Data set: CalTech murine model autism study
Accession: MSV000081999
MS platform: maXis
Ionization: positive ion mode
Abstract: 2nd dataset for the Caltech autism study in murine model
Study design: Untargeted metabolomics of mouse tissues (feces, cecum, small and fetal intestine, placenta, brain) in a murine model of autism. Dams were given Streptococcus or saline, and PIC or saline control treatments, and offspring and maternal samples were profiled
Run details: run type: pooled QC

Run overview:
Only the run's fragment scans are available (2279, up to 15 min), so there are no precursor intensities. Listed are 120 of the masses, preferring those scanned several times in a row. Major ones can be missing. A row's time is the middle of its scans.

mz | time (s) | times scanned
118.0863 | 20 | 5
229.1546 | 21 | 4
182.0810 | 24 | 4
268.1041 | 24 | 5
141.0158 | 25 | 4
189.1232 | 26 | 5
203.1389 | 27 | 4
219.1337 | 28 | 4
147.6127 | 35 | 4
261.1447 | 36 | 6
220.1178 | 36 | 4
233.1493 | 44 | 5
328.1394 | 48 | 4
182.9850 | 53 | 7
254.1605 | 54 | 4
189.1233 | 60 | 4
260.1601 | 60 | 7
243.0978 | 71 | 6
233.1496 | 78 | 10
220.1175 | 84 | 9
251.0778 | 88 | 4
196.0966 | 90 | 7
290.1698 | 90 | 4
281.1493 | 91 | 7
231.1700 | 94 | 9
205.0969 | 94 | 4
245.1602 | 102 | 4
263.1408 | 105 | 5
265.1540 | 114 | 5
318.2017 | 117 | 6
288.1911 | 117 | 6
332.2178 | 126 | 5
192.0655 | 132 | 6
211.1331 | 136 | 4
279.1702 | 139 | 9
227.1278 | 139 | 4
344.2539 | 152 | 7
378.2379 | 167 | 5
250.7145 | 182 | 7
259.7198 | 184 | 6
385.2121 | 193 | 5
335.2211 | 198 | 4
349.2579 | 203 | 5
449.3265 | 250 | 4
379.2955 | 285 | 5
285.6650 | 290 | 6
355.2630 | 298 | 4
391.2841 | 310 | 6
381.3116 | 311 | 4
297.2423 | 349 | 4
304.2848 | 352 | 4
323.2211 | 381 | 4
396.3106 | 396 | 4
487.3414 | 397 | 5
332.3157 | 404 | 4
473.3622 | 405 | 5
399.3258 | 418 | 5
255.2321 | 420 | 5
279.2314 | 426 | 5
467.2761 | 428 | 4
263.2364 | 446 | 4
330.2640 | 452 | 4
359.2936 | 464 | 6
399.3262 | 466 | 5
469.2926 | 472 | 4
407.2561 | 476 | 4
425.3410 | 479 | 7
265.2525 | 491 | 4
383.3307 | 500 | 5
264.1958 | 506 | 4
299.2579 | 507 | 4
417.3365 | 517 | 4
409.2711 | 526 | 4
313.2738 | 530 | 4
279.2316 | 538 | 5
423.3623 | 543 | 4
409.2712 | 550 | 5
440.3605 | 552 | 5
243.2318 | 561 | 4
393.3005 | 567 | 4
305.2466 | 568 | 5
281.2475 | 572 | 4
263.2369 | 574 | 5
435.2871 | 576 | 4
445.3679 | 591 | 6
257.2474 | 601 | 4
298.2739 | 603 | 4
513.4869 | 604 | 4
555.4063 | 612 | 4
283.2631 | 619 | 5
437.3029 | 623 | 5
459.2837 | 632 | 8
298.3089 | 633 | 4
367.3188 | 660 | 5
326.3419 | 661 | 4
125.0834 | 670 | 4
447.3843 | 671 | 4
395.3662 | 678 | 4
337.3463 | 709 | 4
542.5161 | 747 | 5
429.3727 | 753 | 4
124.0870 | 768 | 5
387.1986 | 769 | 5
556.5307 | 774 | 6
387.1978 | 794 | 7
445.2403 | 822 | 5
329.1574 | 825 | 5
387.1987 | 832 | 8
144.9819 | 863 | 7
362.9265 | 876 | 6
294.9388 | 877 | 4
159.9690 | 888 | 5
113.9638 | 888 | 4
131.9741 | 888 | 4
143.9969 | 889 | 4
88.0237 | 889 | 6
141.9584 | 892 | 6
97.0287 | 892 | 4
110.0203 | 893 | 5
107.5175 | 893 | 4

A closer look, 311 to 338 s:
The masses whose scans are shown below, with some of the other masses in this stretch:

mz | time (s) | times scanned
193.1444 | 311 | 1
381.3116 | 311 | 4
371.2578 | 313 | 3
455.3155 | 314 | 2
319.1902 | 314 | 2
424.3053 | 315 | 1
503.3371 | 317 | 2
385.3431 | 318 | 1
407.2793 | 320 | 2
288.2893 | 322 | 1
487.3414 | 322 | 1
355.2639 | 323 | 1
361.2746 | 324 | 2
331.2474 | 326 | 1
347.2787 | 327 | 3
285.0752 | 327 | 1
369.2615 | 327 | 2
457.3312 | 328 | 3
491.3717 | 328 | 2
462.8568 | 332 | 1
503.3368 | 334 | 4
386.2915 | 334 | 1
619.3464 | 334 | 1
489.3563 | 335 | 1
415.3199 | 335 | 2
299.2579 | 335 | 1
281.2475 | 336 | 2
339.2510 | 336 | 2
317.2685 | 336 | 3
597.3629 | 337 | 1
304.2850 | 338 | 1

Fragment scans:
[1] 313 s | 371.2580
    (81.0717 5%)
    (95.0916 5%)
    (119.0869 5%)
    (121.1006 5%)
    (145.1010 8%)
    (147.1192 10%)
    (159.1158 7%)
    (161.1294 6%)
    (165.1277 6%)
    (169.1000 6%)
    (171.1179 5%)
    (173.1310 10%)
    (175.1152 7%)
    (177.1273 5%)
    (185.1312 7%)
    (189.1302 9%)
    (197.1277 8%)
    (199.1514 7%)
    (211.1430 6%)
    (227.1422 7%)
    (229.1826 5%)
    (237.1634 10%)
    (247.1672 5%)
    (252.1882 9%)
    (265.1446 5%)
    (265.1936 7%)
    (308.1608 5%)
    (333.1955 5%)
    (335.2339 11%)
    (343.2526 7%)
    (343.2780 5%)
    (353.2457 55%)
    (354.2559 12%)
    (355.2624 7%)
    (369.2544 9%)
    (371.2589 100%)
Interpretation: Ion formula C24H35O3+; adduct and structure open.

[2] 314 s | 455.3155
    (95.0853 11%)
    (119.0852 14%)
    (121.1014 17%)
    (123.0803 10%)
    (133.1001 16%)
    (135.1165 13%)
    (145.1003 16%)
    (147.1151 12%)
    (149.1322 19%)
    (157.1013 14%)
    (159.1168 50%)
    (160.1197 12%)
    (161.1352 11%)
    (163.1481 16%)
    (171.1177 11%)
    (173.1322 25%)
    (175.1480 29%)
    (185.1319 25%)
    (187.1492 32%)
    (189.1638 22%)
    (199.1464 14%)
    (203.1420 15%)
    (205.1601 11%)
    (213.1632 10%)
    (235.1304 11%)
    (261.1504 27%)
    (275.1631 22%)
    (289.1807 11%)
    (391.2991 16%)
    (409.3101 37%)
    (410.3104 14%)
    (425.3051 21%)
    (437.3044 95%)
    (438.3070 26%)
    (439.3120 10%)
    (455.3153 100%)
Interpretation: Ion formula C29H43O4+; adduct and structure open. (p = 1.00).
Peak assignments:
  95.0853: C7H11+
  119.0852: C9H11+
  121.1014: C9H13+
  123.0803: C8H11O+
  135.1165: C10H15+
  145.1003: C11H13+
  149.1322: C11H17+
  157.1013: C12H13+
  159.1168: C12H15+
  163.1481: C12H19+
  171.1177: C13H15+
  173.1322: C13H17+
  175.1480: C13H19+
  185.1319: C14H17+
  189.1638: C14H21+
  213.1632: C16H21+
  275.1631: C17H23O3+
  289.1807: C18H25O3+
  391.2991: C28H39O+ (CH2O2 + H2O lost)
  409.3101: C28H41O2+ (CH2O2 lost)
  425.3051: C28H41O3+ (CH2O lost)
  437.3044: C29H41O3+ (H2O lost)
  455.3153: precursor

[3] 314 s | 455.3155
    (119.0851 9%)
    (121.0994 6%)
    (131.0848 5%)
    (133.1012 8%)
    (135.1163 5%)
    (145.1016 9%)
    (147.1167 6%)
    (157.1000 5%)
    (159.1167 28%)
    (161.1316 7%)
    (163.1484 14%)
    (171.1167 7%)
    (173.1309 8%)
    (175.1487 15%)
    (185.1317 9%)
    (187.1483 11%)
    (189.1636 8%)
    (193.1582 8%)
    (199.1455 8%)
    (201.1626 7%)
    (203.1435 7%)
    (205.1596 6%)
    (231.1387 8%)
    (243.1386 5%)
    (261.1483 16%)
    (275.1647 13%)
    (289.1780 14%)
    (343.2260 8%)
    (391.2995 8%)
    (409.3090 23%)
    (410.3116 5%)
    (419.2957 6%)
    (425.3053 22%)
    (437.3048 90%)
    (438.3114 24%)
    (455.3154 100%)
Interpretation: Ion formula C29H43O4+; adduct and structure open. (p = 1.00).
Peak assignments:
  119.0851: C9H11+
  131.0848: C10H11+
  133.1012: C10H13+
  135.1163: C10H15+
  145.1016: C11H13+
  147.1167: C11H15+
  159.1167: C12H15+
  161.1316: C12H17+
  163.1484: C12H19+
  171.1167: C13H15+
  175.1487: C13H19+
  185.1317: C14H17+
  187.1483: C14H19+
  189.1636: C14H21+
  193.1582: C13H21O+
  203.1435: C14H19O+
  205.1596: C14H21O+
  231.1387: C15H19O2+
  243.1386: C16H19O2+
  261.1483: C16H21O3+
  275.1647: C17H23O3+
  343.2260: C22H31O3+
  391.2995: C28H39O+ (CH2O2 + H2O lost)
  409.3090: C28H41O2+ (CH2O2 lost)
  419.2957: C29H39O2+ (2 H2O lost)
  425.3053: C28H41O3+ (CH2O lost)
  437.3048: C29H41O3+ (H2O lost)
  438.3114: C29H42O3+•
  455.3154: precursor

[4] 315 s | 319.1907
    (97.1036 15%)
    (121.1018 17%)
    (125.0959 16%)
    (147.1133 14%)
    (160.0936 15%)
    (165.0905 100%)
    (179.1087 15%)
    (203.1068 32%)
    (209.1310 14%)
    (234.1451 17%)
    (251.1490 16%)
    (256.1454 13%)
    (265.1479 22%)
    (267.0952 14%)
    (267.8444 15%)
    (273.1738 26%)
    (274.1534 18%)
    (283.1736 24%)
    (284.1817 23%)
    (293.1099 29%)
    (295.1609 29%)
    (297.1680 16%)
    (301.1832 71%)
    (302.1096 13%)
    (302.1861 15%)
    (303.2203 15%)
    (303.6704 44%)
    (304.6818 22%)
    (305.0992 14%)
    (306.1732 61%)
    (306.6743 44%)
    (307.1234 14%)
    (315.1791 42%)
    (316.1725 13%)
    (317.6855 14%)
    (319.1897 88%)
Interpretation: Ion formula probably C19H27O4+. Much of the strong signal is not assigned to this ion.

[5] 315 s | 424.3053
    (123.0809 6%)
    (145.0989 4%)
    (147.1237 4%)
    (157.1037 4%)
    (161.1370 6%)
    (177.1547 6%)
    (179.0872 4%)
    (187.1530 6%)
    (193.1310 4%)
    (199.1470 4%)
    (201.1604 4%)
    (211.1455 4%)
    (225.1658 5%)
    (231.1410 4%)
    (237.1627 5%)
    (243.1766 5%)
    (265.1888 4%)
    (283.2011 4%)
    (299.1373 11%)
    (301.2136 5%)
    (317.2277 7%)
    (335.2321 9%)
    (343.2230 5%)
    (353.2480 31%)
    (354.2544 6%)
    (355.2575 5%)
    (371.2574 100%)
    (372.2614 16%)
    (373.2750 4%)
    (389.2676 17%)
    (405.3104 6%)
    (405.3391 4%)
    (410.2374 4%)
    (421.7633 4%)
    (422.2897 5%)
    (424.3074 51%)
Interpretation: Ion formula C24H42NO5+; adduct and structure open. (p = 1.00). Likely class: Steroids and steroid derivatives.
Peak assignments:
  123.0809: C8H11O+
  353.2480: C24H33O2+
  371.2574: C24H35O3+ (2 H2O + NH3 lost)
  389.2676: C24H37O4+ (H2O + NH3 lost)
  424.3074: precursor
Structure candidates for C24H38O5 [M+NH4]+, most likely first:
  3-alpha-7-beta-12-keto, CC(CCC(=O)O)C1CCC2C3C(O)CC4CC(O)CCC4(C)C3CC(=O)C12C: 0.29
  7-Ketodeoxycholic acid, CC(CCC(=O)O)C1CCC2C3C(=O)CC4CC(O)CCC4(C)C3CC(O)C12C: 0.20
  3beta,7alpha,12alpha-Trihydroxychol-5-en-24-oic Acid, CC(CCC(=O)O)C1CCC2C3C(O)C=C4CC(O)CCC4(C)C3CC(O)C12C: 0.05
  3-Dehydrocholic acid, CC(CCC(=O)O)C1CCC2C3C(O)CC4CC(=O)CCC4(C)C3CC(O)C12C: 0.04
  CC(CCC(=O)O)C1CCC2C3C(O)CC4CC(O)CCC4(C)C3C(=O)CC12C: 0.04
  not listed: 0.38

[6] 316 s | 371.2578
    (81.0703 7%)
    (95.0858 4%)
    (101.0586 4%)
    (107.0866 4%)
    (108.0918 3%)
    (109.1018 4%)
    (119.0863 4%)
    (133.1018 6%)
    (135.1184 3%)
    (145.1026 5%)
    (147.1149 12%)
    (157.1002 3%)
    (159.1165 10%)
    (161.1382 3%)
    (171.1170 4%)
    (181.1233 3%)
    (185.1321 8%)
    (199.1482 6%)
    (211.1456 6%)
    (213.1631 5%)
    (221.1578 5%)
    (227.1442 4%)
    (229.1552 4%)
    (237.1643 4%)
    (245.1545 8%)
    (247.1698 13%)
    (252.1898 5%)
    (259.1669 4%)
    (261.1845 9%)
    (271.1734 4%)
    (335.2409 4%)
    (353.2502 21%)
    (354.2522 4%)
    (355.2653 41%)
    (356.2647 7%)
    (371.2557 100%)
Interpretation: By mass alone: 171.1170 C13H15+, 159.1165 C12H15+, 133.1018 C10H13+, 119.0863 C9H11+, 109.1018 C8H13+, 95.0858 C7H11+, 81.0703 C6H9+. No formula scored well. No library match.

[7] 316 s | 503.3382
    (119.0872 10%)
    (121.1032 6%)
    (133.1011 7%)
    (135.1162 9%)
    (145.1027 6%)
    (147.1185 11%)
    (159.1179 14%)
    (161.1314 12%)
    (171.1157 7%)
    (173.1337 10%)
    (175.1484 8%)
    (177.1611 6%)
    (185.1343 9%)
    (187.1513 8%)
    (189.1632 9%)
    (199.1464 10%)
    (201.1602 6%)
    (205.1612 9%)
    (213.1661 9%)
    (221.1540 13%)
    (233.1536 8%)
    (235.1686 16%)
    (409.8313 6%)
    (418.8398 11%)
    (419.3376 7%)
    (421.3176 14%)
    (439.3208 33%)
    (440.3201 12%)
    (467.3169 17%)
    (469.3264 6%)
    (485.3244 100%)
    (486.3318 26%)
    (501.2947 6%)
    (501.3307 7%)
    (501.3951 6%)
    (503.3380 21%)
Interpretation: Ion formula C30H47O6+; adduct and structure open. This scan alone may not settle the call. (p = 0.97).
Peak assignments:
  133.1011: C10H13+
  135.1162: C10H15+
  175.1484: C13H19+
  189.1632: C14H21+
  221.1540: C14H21O2+
  233.1536: C15H21O2+
  235.1686: C15H23O2+
  439.3208: C29H43O3+ (CH2O2 + H2O lost)
  467.3169: C30H43O4+ (2 H2O lost)
  485.3244: C30H45O5+ (H2O lost)
  486.3318: C30H46O5+•
  503.3380: precursor

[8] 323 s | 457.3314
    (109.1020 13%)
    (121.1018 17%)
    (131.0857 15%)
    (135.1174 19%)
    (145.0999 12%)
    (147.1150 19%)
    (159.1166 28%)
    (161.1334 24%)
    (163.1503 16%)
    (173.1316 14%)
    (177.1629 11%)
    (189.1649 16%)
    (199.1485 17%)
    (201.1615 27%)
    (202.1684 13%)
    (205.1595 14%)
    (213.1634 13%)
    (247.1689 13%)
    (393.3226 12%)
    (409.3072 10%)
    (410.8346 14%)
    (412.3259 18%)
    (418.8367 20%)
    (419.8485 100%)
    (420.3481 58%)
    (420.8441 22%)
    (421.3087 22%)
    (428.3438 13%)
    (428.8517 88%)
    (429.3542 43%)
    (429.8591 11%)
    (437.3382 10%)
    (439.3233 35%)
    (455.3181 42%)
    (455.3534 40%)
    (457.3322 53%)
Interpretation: Ion formula probably C29H45O4+. Much of the strong signal is not assigned to this ion.

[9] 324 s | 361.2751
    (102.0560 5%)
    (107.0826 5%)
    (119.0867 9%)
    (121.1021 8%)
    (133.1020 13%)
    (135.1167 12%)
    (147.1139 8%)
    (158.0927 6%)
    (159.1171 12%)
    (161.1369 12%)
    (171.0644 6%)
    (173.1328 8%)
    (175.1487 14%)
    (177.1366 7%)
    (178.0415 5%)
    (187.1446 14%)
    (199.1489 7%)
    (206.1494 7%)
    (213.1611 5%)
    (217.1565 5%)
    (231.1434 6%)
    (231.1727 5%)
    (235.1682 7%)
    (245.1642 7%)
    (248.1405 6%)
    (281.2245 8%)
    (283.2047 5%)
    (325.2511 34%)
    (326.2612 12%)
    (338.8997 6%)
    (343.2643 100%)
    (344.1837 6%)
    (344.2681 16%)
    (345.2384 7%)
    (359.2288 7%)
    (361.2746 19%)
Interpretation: Ion formula C23H37O3+; adduct and structure open. This scan alone may not settle the call. (p = 0.95).
Peak assignments:
  121.1021: C9H13+
  133.1020: C10H13+
  135.1167: C10H15+
  159.1171: C12H15+
  173.1328: C13H17+
  175.1487: C13H19+
  199.1489: C15H19+
  235.1682: C15H23O2+
  283.2047: C20H27O+
  325.2511: C23H33O+ (2 H2O lost)
  326.2612: C23H34O+•
  343.2643: C23H35O2+ (H2O lost)
  361.2746: precursor
Structure candidates for C23H36O3 [M+H]+, most likely first:
  CC12CCC3(OCCO3)C(C)(C)C1=CCC1C2CCC2(C)C(O)CCC12: 0.11
  CC12CCC(O)CC1CCC1C2CCC2(C)C(C3COC(=O)C3)CCC12: 0.04
  CC(CO)C1CCC2C3CCC4C=C(C(=O)O)CCC4(C)C3CCC12C: 0.03
  CC(CC(=O)O)C1CCC2C3CC=C4CC(O)CCC4(C)C3CCC12C: 0.03
  not listed: 0.79

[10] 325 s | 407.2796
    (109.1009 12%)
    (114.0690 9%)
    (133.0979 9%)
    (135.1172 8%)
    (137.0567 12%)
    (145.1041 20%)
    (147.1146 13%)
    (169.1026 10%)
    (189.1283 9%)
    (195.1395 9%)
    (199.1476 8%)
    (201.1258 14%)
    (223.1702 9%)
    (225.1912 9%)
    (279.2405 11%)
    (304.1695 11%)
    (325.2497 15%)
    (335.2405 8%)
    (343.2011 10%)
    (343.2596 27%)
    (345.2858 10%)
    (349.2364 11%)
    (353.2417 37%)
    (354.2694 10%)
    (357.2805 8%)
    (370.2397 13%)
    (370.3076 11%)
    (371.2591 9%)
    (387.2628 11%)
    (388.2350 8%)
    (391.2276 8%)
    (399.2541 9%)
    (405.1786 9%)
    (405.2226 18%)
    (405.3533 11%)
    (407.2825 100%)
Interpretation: Neutral losses: 2 H2O to 371.2591. By mass alone: 135.1172 C10H15+, 109.1009 C8H13+. No formula scored well. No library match.

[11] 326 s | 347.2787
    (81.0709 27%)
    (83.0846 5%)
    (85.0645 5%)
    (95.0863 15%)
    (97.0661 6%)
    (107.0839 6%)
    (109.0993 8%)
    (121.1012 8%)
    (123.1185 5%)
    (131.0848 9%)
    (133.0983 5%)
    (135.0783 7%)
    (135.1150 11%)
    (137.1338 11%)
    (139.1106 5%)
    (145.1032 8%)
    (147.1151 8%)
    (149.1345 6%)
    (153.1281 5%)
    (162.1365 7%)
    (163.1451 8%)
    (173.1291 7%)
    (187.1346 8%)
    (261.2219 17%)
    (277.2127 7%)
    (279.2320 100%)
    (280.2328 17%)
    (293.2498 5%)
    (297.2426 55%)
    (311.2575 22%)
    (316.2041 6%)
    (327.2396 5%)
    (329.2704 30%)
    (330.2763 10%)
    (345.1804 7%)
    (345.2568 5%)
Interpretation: Ion C19H39O5+, likely [M+H]+ of C19H38O5; structure open. This scan alone may not settle the call. (p = 0.77).
Peak assignments:
  81.0709: C6H9+
  83.0846: C6H11+
  85.0645: C5H9O+
  95.0863: C7H11+
  121.1012: C9H13+
  131.0848: C10H11+
  153.1281: C10H17O+
  261.2219: C18H29O+
  279.2320: C18H31O2+
  297.2426: C18H33O3+
  311.2575: C19H35O3+ (2 H2O lost)
Structure candidates for C19H38O5 [M+H]+, most likely first:
  methyl 11,12,13-trihydroxyoctadecanoate, CCCCCC(O)C(O)C(O)CCCCCCCCCC(=O)OC: 0.13
  methyl 9,10,18-trihydroxyoctadecanoate, COC(=O)CCCCCCCC(O)C(O)CCCCCCCCO: 0.08
  methyl 10,13,16-trihydroxyoctadecanoate, CCC(O)CCC(O)CCC(O)CCCCCCCCC(=O)OC: 0.05
  methyl 9,10,12-trihydroxyoctadecanoate, CCCCCCC(O)CC(O)C(O)CCCCCCCC(=O)OC: 0.04
  methyl 9,10,13-trihydroxyoctadecanoate, CCCCCC(O)CCC(O)C(O)CCCCCCCC(=O)OC: 0.04
  not listed: 0.66

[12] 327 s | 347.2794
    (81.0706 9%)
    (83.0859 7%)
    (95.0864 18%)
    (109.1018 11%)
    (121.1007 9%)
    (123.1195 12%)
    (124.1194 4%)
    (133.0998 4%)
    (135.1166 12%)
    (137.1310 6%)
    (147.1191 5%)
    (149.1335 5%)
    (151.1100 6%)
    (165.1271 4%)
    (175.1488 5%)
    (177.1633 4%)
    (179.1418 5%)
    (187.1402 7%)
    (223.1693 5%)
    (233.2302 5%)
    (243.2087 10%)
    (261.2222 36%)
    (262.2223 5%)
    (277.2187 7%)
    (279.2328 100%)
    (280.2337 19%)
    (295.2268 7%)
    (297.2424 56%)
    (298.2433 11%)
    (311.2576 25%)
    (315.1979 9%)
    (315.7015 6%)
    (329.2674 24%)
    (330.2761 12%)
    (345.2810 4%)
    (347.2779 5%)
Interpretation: Ion C19H39O5+, likely [M+H]+ of C19H38O5; structure open. (p = 0.93). Likely class: Fatty Acyls.
Peak assignments:
  81.0706: C6H9+
  83.0859: C6H11+
  95.0864: C7H11+
  109.1018: C8H13+
  121.1007: C9H13+
  135.1166: C10H15+
  149.1335: C11H17+
  165.1271: C11H17O+
  175.1488: C13H19+
  177.1633: C13H21+
  261.2222: C18H29O+
  279.2328: C18H31O2+
  295.2268: C18H31O3+
  297.2424: C18H33O3+
  311.2576: C19H35O3+ (2 H2O lost)
  329.2674: C19H37O4+ (H2O lost)
  347.2779: precursor
Structure candidates for C19H38O5 [M+H]+, most likely first:
  9,18-dihydroxy-10-methoxyoctadecanoic acid, COC(CCCCCCCCO)C(O)CCCCCCCC(=O)O: 0.05
  10,18-dihydroxy-9-methoxyoctadecanoic acid, COC(CCCCCCCC(=O)O)C(O)CCCCCCCCO: 0.05
  methyl 9,10,18-trihydroxyoctadecanoate, COC(=O)CCCCCCCC(O)C(O)CCCCCCCCO: 0.03
  not listed: 0.87

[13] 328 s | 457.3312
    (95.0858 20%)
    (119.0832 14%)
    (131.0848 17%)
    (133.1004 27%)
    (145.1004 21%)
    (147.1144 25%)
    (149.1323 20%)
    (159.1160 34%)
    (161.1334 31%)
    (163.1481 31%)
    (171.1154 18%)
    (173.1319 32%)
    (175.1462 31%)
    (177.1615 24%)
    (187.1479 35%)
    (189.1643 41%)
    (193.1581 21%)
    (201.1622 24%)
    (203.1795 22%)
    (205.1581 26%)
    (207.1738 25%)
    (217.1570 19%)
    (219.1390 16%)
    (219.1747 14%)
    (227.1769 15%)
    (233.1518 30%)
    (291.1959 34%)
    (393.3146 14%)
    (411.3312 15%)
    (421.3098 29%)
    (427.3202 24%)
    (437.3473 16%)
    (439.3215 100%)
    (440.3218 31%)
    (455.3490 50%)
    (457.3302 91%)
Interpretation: Ion C29H45O4+, likely [M+H]+ of C29H44O4; structure open. (p = 0.82).
Peak assignments:
  95.0858: C7H11+
  131.0848: C10H11+
  133.1004: C10H13+
  145.1004: C11H13+
  149.1323: C11H17+
  159.1160: C12H15+
  161.1334: C12H17+
  163.1481: C12H19+
  173.1319: C13H17+
  187.1479: C14H19+
  189.1643: C14H21+
  193.1581: C13H21O+
  203.1795: C15H23+
  205.1581: C14H21O+
  207.1738: C14H23O+
  219.1390: C14H19O2+
  219.1747: C15H23O+
  291.1959: C18H27O3+
  393.3146: C28H41O+ (CH2O2 + H2O lost)
  421.3098: C29H41O2+ (2 H2O lost)
  427.3202: C28H43O3+ (CH2O lost)
  439.3215: C29H43O3+ (H2O lost)
  457.3302: precursor

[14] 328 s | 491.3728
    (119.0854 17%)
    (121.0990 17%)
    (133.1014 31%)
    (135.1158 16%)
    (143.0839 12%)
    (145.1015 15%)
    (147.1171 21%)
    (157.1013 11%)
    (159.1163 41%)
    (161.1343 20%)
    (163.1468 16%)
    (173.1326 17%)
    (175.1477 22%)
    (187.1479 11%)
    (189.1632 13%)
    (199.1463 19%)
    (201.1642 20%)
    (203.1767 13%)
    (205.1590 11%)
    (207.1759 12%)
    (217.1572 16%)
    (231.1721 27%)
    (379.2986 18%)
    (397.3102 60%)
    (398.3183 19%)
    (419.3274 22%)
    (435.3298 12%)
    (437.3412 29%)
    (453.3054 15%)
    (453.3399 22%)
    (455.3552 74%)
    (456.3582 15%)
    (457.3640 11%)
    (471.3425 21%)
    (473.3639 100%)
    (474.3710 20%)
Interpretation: Ion C30H51O5+, likely [M+H]+ of C30H50O5; structure open. (p = 0.87).
Peak assignments:
  119.0854: C9H11+
  133.1014: C10H13+
  145.1015: C11H13+
  147.1171: C11H15+
  157.1013: C12H13+
  159.1163: C12H15+
  173.1326: C13H17+
  175.1477: C13H19+
  187.1479: C14H19+
  189.1632: C14H21+
  201.1642: C15H21+
  205.1590: C14H21O+
  379.2986: C27H39O+
  397.3102: C27H41O2+
  398.3183: C27H42O2+•
  437.3412: C30H45O2+ (3 H2O lost)
  473.3639: C30H49O4+ (H2O lost)
  474.3710: C30H50O4+•

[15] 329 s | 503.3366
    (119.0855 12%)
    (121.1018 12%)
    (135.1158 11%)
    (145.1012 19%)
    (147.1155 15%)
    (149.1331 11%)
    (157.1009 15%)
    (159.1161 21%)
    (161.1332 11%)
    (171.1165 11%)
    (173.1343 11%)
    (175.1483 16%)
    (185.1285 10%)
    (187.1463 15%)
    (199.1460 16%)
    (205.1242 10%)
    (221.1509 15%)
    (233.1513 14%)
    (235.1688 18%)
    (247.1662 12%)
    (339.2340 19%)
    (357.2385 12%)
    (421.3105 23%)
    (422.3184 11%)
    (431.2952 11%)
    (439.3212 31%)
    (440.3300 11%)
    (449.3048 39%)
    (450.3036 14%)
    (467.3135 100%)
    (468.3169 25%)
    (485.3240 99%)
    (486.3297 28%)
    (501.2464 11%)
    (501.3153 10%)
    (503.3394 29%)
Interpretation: Ion C30H47O6+, likely [M+H]+ of C30H46O6; structure open. (p = 0.87). Likely class: Prenol lipids.
Peak assignments:
  119.0855: C9H11+
  121.1018: C9H13+
  145.1012: C11H13+
  149.1331: C11H17+
  157.1009: C12H13+
  159.1161: C12H15+
  161.1332: C12H17+
  171.1165: C13H15+
  175.1483: C13H19+
  235.1688: C15H23O2+
  421.3105: C29H41O2+
  422.3184: C29H42O2+•
  431.2952: C30H39O2+
  439.3212: C29H43O3+ (CH2O2 + H2O lost)
  440.3300: C29H44O3+•
  449.3048: C30H41O3+ (3 H2O lost)
  467.3135: C30H43O4+ (2 H2O lost)
  485.3240: C30H45O5+ (H2O lost)
  503.3394: precursor

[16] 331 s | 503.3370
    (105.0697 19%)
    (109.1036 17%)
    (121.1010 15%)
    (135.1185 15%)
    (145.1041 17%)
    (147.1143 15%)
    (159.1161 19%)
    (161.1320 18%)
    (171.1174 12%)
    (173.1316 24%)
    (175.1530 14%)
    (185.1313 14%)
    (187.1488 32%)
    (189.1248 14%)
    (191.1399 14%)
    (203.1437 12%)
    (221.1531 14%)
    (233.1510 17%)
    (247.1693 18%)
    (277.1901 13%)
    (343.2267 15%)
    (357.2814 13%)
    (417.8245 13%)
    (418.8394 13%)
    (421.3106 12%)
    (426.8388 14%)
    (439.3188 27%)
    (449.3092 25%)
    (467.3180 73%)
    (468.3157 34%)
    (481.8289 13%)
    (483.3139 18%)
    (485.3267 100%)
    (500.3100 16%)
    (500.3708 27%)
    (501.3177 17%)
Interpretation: Ion formula C30H47O6+; adduct and structure open. (p = 0.99).
Peak assignments:
  105.0697: C8H9+
  121.1010: C9H13+
  159.1161: C12H15+
  161.1320: C12H17+
  171.1174: C13H15+
  173.1316: C13H17+
  187.1488: C14H19+
  203.1437: C14H19O+
  221.1531: C14H21O2+
  247.1693: C16H23O2+
  343.2267: C22H31O3+
  421.3106: C29H41O2+
  439.3188: C29H43O3+ (CH2O2 + H2O lost)
  467.3180: C30H43O4+ (2 H2O lost)
  485.3267: C30H45O5+ (H2O lost)

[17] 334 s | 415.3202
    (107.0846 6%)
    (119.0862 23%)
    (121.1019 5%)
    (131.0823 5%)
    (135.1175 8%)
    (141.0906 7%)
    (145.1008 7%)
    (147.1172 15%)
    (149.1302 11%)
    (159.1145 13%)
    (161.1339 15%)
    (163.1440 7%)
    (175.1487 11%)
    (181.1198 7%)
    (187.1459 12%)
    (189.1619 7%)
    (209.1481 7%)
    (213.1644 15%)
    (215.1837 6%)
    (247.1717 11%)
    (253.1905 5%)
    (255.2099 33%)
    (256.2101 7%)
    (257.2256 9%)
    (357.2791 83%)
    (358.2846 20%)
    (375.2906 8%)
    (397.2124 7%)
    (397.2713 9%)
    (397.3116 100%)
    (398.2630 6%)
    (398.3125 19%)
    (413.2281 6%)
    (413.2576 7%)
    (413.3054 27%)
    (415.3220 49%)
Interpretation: Ion formula C27H43O3+; adduct and structure open. (p = 1.00).
Peak assignments:
  107.0846: C8H11+
  119.0862: C9H11+
  121.1019: C9H13+
  135.1175: C10H15+
  141.0906: C8H13O2+
  145.1008: C11H13+
  147.1172: C11H15+
  175.1487: C13H19+
  213.1644: C16H21+
  255.2099: C19H27+
  257.2256: C19H29+
  357.2791: C24H37O2+ (C3H6O lost)
  375.2906: C24H39O3+ (C3H4 lost)
  397.3116: C27H41O2+ (H2O lost)
  415.3220: precursor

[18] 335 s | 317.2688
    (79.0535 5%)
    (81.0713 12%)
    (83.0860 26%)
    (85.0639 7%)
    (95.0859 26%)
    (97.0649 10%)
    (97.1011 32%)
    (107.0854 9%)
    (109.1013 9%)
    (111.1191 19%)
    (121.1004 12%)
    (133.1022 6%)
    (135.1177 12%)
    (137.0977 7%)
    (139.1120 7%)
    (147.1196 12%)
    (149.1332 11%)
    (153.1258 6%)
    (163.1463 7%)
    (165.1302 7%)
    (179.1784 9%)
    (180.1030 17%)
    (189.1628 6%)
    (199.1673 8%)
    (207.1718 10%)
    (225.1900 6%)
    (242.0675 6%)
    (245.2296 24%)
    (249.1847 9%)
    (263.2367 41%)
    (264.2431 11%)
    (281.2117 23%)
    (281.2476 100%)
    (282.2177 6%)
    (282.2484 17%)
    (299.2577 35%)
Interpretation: Ion C18H37O4+, likely [M+H]+ of C18H36O4; structure open. (p = 0.96). Likely class: Fatty Acyls.
Peak assignments:
  79.0535: C6H7+
  83.0860: C6H11+
  85.0639: C5H9O+
  95.0859: C7H11+
  97.0649: C6H9O+
  97.1011: C7H13+
  107.0854: C8H11+
  109.1013: C8H13+
  121.1004: C9H13+
  135.1177: C10H15+
  139.1120: C9H15O+
  149.1332: C11H17+
  263.2367: C18H31O+ (3 H2O lost)
  281.2476: C18H33O2+ (2 H2O lost)
  299.2577: C18H35O3+ (H2O lost)
Structure candidates for C18H36O4 [M+H]+, most likely first:
  9,10-Dihydroxystearic acid, CCCCCCCCC(O)C(O)CCCCCCCC(=O)O: 0.11
  10,13-dihydroxyoctadecanoic acid, CCCCCC(O)CCC(O)CCCCCCCCC(=O)O: 0.08
  8,11-dihydroxyoctadecanoic acid, CCCCCCCC(O)CCC(O)CCCCCCC(=O)O: 0.06
  10,12-dihydroxyoctadecanoic acid, CCCCCCC(O)CC(O)CCCCCCCCC(=O)O: 0.06
  9,12-dihydroxy stearic acid, CCCCCCC(O)CCC(O)CCCCCCCC(=O)O: 0.05
  not listed: 0.64

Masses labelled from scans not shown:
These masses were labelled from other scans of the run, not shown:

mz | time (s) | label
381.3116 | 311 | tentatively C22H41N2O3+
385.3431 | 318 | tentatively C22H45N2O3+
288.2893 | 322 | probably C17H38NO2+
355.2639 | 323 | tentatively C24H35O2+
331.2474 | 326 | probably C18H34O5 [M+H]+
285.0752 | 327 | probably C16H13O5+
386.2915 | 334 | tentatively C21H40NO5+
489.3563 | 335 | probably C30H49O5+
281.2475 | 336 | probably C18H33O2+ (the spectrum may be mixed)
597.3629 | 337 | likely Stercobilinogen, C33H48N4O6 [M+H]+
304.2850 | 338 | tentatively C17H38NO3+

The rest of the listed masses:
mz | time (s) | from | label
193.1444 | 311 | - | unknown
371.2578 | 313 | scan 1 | probably C24H35O3+
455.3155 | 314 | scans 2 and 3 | C29H43O4+
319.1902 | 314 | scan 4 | tentatively C19H27O4+ (the spectrum may be mixed)
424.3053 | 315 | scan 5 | C24H42NO5+
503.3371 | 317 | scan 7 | probably C30H47O6+
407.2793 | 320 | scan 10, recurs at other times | unknown (perhaps background, or a peak's tail)
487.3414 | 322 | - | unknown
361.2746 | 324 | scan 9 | probably C23H37O3+
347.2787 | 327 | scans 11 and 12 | probably C19H38O5 [M+H]+
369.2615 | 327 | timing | probably [M+Na]+ of the molecule that gives 347.2787 (C19H38O5)
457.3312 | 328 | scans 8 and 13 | probably C29H44O4 [M+H]+
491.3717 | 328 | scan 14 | probably C30H50O5 [M+H]+
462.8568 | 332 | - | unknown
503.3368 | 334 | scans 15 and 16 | probably C30H46O6 [M+H]+
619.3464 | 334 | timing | probably [M+Na]+ of the molecule that gives 597.3629 (likely Stercobilinogen)
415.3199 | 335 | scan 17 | C27H43O3+
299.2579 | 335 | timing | probably [M+H-H2O]+ of the molecule that gives 317.2685 (C18H36O4)
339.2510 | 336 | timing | probably [M+Na]+ of the molecule that gives 317.2685 (C18H36O4)
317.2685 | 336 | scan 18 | probably C18H36O4 [M+H]+

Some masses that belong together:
- At 327 s, 2 masses probably come from one molecule, C19H38O5: 347.2787 [M+H]+ and 369.2615 [M+Na]+.
- At 336 s, 3 masses probably come from one molecule, C18H36O4: 317.2685 [M+H]+, 339.2510 [M+Na]+ and 299.2579 [M+H-H2O]+.
- At 337 s, 2 masses probably come from one molecule, likely Stercobilinogen (C33H48N4O6): 597.3629 [M+H]+ and 619.3464 [M+Na]+.